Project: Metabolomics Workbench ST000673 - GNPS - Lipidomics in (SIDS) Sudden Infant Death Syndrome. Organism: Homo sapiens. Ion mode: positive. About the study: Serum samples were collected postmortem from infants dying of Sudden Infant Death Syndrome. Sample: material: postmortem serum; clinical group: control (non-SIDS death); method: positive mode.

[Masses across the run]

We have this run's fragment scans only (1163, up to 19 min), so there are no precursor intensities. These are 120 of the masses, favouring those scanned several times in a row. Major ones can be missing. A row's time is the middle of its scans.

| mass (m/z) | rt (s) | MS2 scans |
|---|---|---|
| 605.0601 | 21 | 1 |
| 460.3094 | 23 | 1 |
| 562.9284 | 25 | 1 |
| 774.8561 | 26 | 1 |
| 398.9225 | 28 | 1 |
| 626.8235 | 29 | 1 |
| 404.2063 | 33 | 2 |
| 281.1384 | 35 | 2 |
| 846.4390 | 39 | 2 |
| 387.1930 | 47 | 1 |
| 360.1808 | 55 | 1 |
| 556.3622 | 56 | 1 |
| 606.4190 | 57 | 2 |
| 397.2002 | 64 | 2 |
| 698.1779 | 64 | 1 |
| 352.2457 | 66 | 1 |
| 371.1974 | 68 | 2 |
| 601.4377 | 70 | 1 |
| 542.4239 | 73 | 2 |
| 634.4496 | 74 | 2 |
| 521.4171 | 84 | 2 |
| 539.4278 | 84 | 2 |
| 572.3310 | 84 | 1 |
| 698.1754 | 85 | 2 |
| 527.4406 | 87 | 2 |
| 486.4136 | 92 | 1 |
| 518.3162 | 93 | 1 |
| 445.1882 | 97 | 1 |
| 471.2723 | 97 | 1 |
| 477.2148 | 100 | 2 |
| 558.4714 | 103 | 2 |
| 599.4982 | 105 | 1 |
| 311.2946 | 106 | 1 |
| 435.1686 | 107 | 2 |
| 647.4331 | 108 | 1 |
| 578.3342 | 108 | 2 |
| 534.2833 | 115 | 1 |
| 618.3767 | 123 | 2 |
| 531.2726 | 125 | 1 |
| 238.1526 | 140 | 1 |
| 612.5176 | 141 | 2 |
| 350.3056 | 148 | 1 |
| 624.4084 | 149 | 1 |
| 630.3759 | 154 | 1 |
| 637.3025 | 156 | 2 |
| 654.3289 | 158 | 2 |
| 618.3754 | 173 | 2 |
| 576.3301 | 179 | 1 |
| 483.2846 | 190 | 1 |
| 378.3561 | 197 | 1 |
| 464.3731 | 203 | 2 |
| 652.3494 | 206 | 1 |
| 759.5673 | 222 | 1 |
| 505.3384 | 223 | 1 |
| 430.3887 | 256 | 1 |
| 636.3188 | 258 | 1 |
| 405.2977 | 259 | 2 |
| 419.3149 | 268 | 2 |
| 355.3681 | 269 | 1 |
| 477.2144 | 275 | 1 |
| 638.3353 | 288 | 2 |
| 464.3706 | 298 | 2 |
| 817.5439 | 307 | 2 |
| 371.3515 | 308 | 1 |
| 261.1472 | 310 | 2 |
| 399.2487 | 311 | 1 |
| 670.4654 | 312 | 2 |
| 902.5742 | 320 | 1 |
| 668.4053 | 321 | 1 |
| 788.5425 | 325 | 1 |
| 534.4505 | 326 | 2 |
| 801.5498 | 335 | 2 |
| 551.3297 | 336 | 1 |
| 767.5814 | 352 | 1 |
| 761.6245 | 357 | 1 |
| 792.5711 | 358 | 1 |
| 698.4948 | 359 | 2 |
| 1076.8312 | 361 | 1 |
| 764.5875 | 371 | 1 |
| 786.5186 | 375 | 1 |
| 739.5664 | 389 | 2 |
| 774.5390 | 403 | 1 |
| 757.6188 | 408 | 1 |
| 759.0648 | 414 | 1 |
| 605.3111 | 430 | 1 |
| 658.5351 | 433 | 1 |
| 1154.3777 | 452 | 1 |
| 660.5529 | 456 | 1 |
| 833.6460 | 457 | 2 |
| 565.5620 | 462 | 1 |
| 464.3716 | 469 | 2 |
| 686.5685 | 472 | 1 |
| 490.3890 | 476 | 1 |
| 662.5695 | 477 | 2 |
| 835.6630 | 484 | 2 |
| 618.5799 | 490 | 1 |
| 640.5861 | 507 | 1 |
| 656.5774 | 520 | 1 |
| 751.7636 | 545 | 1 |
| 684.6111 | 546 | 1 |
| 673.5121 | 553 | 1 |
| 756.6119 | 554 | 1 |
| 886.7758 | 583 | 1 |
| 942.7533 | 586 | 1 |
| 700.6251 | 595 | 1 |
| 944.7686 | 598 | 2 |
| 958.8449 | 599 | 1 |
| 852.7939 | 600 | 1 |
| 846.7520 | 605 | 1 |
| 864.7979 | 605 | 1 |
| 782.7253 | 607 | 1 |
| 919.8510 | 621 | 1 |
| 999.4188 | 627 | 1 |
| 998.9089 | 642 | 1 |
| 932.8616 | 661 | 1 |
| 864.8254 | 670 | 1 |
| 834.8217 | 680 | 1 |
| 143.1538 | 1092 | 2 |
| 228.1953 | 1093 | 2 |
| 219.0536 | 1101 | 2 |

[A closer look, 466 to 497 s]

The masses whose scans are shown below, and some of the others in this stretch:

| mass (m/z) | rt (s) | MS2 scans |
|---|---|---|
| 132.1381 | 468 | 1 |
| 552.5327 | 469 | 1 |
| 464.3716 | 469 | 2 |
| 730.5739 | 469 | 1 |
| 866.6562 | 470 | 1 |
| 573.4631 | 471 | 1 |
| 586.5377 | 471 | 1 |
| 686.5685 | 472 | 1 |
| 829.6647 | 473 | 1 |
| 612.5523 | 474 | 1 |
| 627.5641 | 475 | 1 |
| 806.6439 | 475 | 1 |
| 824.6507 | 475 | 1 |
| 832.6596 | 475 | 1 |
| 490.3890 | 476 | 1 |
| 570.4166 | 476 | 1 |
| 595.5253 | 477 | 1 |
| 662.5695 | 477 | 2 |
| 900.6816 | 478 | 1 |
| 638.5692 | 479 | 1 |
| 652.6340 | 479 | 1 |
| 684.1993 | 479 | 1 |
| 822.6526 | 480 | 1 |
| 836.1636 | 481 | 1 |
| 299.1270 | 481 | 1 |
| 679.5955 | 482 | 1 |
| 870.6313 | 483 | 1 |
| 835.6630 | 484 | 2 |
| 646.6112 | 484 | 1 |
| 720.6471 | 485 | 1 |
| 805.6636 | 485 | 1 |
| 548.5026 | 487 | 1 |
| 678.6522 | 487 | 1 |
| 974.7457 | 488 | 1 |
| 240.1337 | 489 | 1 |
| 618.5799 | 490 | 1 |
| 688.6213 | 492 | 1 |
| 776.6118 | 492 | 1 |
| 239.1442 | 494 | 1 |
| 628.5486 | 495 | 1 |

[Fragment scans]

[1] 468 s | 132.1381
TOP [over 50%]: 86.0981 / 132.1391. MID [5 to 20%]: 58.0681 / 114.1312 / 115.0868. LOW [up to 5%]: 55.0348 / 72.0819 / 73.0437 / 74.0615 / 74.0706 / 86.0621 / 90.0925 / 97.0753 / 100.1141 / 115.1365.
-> Best ion formula, uncertain: C7H18NO+. The call may need more than this one scan.

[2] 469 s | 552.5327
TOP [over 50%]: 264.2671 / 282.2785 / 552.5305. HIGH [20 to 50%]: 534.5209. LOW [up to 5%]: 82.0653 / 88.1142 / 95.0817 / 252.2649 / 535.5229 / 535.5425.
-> The fragments point to ceramide: Cer 18:1;O2/17:0, C35H69NO3, [M+H]+.
Peak assignments: 264.2671 C18H34N+ | 282.2785 C18H36NO+ | 534.5209 C35H68NO2+ (loss of H2O) | 552.5305 C35H70NO3+ precursor

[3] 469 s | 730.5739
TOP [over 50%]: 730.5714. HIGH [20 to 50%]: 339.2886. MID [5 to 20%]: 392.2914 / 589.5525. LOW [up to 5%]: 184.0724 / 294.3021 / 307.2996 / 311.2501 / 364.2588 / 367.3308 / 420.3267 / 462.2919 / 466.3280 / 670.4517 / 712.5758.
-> The ion is C41H81NO7P+.
Peak assignments: 184.0724 C5H15NO4P+ | 307.2996 C21H39O+ | 339.2886 C21H39O3+ | 392.2914 C20H43NO4P+ | 589.5525 C39H73O3+ | 730.5714 C41H81NO7P+ precursor

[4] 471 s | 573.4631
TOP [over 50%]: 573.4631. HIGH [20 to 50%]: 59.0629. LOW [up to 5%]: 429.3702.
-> The ion is C35H66KO3+. This ion alone may not settle the call.

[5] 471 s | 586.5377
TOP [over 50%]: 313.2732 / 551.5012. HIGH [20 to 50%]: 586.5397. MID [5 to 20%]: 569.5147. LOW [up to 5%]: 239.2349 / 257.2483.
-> Lipid: DG 16:0_16:0 (C35H68O5, [M+NH4]+).
Peak assignments: 313.2732 C19H37O3+ | 551.5012 C35H67O4+ (loss of H2O + NH3) | 569.5147 C35H69O5+ (loss of NH3) | 586.5397 C35H72NO5+ precursor

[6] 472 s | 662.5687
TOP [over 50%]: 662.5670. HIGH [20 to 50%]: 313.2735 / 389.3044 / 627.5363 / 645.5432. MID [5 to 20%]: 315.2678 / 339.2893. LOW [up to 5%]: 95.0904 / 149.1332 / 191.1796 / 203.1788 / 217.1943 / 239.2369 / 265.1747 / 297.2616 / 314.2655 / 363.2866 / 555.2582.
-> diacylglycerol; DG 38:4; C41H72O5; [M+NH4]+.
Peak assignments: 149.1332 C11H17+ | 313.2735 C19H37O3+ | 315.2678 C22H35O+ | 339.2893 C21H39O3+ | 363.2866 C23H39O3+ | 389.3044 C25H41O3+ | 627.5363 C41H71O4+ (loss of H2O + NH3) | 645.5432 C41H73O5+ (loss of NH3) | 662.5670 C41H76NO5+ precursor

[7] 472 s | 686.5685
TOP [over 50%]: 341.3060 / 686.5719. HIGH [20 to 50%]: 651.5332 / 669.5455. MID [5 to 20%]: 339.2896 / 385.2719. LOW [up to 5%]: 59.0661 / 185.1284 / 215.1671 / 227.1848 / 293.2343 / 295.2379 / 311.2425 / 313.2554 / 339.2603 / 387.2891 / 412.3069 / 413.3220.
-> Level 3: DG 18:0_22:6 | C43H72O5 | [M+NH4]+.
Peak assignments: 339.2896 C21H39O3+ | 341.3060 C21H41O3+ | 385.2719 C25H37O3+ | 651.5332 C43H71O4+ (loss of H2O + NH3) | 669.5455 C43H73O5+ (loss of NH3) | 686.5719 C43H76NO5+ precursor

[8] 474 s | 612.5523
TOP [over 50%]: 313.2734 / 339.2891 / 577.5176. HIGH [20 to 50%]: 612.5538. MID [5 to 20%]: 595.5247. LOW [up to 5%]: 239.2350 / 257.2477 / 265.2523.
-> DG 16:0_18:1, C37H70O5, [M+NH4]+; diacylglycerol by its class-specific fragments.
Peak assignments: 313.2734 C19H37O3+ | 339.2891 C21H39O3+ | 577.5176 C37H69O4+ (loss of H2O + NH3) | 595.5247 C37H71O5+ (loss of NH3) | 612.5538 C37H74NO5+ precursor

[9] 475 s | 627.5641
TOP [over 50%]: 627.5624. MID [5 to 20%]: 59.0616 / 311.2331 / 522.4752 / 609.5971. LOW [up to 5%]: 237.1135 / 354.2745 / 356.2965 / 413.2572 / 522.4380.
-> The ion is C37H75N2O5+. This ion alone may not settle the call.
Peak assignments: 59.0616 C2H7N2+ | 237.1135 C13H17O4+ | 311.2331 C17H31N2O3+ | 627.5624 C37H75N2O5+ precursor

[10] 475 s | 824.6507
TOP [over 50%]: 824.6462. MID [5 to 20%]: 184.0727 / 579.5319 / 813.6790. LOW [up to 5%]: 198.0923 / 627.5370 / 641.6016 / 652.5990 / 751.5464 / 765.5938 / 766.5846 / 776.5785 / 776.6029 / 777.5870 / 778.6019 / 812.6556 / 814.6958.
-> [M+H]+ of PC O-40:4, C48H90NO7P (rule-based lipid annotation).
Peak assignments: 184.0727 C5H15NO4P+ | 198.0923 C13H12NO+ | 579.5319 C37H71O4+ | 627.5370 C41H71O4+ | 652.5990 C44H78NO2+ | 824.6462 C48H91NO7P+ precursor

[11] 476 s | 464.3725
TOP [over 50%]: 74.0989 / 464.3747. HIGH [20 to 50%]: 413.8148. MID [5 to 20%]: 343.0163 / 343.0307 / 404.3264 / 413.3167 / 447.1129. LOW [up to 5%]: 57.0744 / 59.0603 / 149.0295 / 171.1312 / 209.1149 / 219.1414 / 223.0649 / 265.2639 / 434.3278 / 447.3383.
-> Best ion formula, uncertain: C28H50NO4+. A better scan would help confirm this.

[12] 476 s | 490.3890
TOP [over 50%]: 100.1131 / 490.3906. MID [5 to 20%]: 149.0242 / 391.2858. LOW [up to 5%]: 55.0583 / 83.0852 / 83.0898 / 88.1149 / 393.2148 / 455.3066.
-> Likely formula C30H51NO4 ([M+H]+, ion C30H52NO4+).
Peak assignments: 100.1131 C6H14N+ | 149.0242 C8H5O3+ | 391.2858 C24H39O4+ (loss of C6H13N) | 490.3906 C30H52NO4+ precursor

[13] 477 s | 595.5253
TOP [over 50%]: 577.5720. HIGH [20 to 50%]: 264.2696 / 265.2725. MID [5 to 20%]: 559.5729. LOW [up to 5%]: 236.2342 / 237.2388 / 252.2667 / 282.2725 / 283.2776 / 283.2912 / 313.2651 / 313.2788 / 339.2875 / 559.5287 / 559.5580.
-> Appears at about the same time as scan 8, and the two masses fit one molecule, C37H70O5, as [M+NH4]+ there and [M+H]+ here. The ion is then C37H71O5+.

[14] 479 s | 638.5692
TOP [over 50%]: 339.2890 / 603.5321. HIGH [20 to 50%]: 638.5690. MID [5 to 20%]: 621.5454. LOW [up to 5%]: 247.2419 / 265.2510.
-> The fragments point to diacylglycerol: DG 18:1_18:1, C39H72O5, [M+NH4]+.
Peak assignments: 339.2890 C21H39O3+ | 603.5321 C39H71O4+ (loss of H2O + NH3) | 621.5454 C39H73O5+ (loss of NH3) | 638.5690 C39H76NO5+ precursor

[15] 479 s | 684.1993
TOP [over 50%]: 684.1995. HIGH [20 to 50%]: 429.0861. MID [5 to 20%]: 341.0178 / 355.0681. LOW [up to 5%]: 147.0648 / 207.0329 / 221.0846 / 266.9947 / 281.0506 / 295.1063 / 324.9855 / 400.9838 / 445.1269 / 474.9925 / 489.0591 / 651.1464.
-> Likely siloxane background ion.

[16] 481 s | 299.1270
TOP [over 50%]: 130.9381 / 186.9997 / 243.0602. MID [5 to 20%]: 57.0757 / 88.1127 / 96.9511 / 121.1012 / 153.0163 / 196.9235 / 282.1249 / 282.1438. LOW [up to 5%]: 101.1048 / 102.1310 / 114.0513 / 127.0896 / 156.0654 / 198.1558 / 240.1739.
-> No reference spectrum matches. No formula scored well. Small ions: 121.1012 C9H13+, 88.1127 C5H14N+.

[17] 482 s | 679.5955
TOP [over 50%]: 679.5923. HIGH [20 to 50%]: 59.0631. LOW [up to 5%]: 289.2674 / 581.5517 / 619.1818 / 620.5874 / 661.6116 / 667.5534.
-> The ion is C41H79N2O5+. This ion alone may not settle the call.

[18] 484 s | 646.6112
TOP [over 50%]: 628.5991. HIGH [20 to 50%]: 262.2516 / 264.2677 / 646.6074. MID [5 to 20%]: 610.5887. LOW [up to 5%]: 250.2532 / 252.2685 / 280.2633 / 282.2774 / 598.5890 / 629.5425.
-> Likely formula C42H79NO3 ([M+H]+, ion C42H80NO3+). Class: Sphingolipids.
Peak assignments: 262.2516 C18H32N+ | 264.2677 C18H34N+ | 610.5887 C42H76NO+ (loss of 2 H2O) | 628.5991 C42H78NO2+ (loss of H2O) | 646.6074 C42H80NO3+ precursor

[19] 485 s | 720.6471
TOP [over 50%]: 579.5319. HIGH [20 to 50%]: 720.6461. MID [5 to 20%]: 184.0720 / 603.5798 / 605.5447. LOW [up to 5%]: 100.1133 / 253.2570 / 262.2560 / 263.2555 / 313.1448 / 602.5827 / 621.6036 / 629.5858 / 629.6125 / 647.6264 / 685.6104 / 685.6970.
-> Best ion formula, uncertain: C45H86NO5+. A better scan would help confirm this.
Peak assignments: 579.5319 C37H71O4+ | 720.6461 C45H86NO5+ precursor

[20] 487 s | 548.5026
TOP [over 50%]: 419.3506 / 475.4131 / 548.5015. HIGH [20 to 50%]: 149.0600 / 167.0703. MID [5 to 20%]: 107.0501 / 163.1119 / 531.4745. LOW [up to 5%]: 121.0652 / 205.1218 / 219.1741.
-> The ion is C35H66NO3+. Class: Fatty Acyls.
Peak assignments: 107.0501 C7H7O+ | 149.0600 C9H9O2+ | 163.1119 C11H15O+ | 167.0703 C9H11O3+ | 205.1218 C13H17O2+ | 419.3506 C27H47O3+ | 475.4131 C31H55O3+ (loss of C4H11N) | 531.4745 C35H63O3+ (loss of NH3) | 548.5015 C35H66NO3+ precursor

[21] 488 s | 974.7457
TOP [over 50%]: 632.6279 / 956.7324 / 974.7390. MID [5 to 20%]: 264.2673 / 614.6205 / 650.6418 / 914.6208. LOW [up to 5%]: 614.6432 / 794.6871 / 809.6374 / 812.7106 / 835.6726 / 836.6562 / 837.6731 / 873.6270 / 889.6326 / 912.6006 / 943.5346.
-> Tentative: Hex2Cer 18:1;O2/24:0 (C54H103NO13, [M+H]+). Double-bond positions are not determined. Class: dihexosylceramide.
Peak assignments: 264.2673 C18H34N+ | 614.6205 C42H80NO+ | 794.6871 C48H92NO7+ | 956.7324 C54H102NO12+ (loss of H2O) | 974.7390 C54H104NO13+ precursor

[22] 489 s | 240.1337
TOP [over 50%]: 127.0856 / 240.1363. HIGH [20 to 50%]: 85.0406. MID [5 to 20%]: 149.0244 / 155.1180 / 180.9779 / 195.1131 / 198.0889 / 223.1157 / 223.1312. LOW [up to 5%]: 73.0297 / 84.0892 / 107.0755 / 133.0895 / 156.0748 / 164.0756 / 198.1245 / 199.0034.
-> Best ion formula, uncertain: C11H18N3O3+.
Peak assignments: 85.0406 C3H5N2O+ | 127.0856 C6H11N2O+ | 155.1180 C8H15N2O+ (loss of C3H3NO2) | 195.1131 C10H15N2O2+ (loss of CH3NO) | 198.1245 C9H16N3O2+ (loss of C2H2O) | 240.1363 C11H18N3O3+ precursor

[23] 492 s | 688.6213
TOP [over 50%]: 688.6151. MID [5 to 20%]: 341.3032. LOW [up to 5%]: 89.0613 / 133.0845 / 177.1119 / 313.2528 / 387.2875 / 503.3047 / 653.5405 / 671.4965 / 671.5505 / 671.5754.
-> Likely formula C42H83NO4 ([M+Na]+, ion C42H83NNaO4+). This ion alone may not settle the call.
Peak assignments: 313.2528 C22H33O+ | 341.3032 C21H41O3+ | 688.6151 C42H83NNaO4+ precursor

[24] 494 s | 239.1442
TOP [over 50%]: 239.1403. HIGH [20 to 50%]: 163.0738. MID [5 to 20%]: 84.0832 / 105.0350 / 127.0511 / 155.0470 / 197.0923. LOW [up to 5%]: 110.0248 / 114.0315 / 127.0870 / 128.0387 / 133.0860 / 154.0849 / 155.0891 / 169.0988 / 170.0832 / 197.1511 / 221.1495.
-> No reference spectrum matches. No formula scored well.

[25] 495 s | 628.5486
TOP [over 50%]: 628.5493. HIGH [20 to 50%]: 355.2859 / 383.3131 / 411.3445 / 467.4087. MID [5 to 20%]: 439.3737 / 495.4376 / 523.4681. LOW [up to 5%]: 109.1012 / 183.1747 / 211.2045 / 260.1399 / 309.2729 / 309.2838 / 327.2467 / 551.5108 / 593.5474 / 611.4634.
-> Level 3: TG 34:0 | C37H70O6 | [M+NH4]+.
Peak assignments: 355.2859 C21H39O4+ | 383.3131 C23H43O4+ | 411.3445 C25H47O4+ | 467.4087 C29H55O4+ | 495.4376 C31H59O4+ | 523.4681 C33H63O4+ | 628.5493 C37H74NO6+ precursor

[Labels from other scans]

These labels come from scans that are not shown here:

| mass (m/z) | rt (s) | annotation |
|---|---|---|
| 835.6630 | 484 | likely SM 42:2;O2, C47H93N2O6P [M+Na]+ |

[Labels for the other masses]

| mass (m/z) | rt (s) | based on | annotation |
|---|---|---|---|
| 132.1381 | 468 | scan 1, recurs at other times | tentatively C7H18NO+ (perhaps background, or a peak's tail) |
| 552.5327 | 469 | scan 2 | Cer 18:1;O2/17:0, C35H69NO3 [M+H]+ |
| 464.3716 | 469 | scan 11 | tentatively C28H50NO4+ |
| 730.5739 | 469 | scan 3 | C41H81NO7P+ |
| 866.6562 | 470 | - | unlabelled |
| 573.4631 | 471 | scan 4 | probably C35H66KO3+ |
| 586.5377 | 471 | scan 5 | DG 16:0_16:0, C35H68O5 [M+NH4]+ |
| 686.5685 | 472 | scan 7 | DG 18:0_22:6, C43H72O5 [M+NH4]+ |
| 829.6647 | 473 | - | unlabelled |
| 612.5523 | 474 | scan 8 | DG 16:0_18:1, C37H70O5 [M+NH4]+ |
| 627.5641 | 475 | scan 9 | probably C37H75N2O5+ |
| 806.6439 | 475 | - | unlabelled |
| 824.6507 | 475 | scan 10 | PC O-40:4, C48H90NO7P [M+H]+ |
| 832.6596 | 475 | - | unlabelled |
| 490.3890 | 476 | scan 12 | probably C30H51NO4 [M+H]+ |
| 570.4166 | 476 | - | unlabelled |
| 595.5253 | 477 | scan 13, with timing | probably [M+H]+ of the molecule that gives 612.5523 (DG 16:0_18:1) |
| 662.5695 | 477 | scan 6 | DG 38:4, C41H72O5 [M+NH4]+ |
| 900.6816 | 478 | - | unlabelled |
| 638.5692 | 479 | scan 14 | DG 18:1_18:1, C39H72O5 [M+NH4]+ |
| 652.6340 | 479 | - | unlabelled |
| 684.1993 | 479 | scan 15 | probably a siloxane background ion |
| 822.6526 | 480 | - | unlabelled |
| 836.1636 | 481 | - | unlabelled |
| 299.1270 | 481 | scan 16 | unlabelled |
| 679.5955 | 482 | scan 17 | probably C41H79N2O5+ |
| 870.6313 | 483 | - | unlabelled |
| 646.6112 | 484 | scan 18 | probably C42H79NO3 [M+H]+ |
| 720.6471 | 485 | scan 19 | tentatively C45H86NO5+ |
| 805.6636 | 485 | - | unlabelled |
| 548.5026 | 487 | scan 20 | C35H66NO3+ |
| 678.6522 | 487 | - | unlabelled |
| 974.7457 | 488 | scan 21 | tentatively Hex2Cer 18:1;O2/24:0 or an isomer, C54H103NO13 [M+H]+ |
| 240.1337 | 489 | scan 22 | tentatively C11H18N3O3+ |
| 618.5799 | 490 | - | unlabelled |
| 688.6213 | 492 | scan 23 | probably C42H83NO4 [M+Na]+ |
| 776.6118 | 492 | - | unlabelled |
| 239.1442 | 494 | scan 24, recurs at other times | unlabelled (perhaps background, or a peak's tail) |
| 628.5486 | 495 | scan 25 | TG 34:0, C37H70O6 [M+NH4]+ |

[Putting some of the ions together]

- At 474 s, 2 masses probably come from one molecule, DG 16:0_18:1 (C37H70O5): 612.5523 [M+NH4]+ and 595.5253 [M+H]+.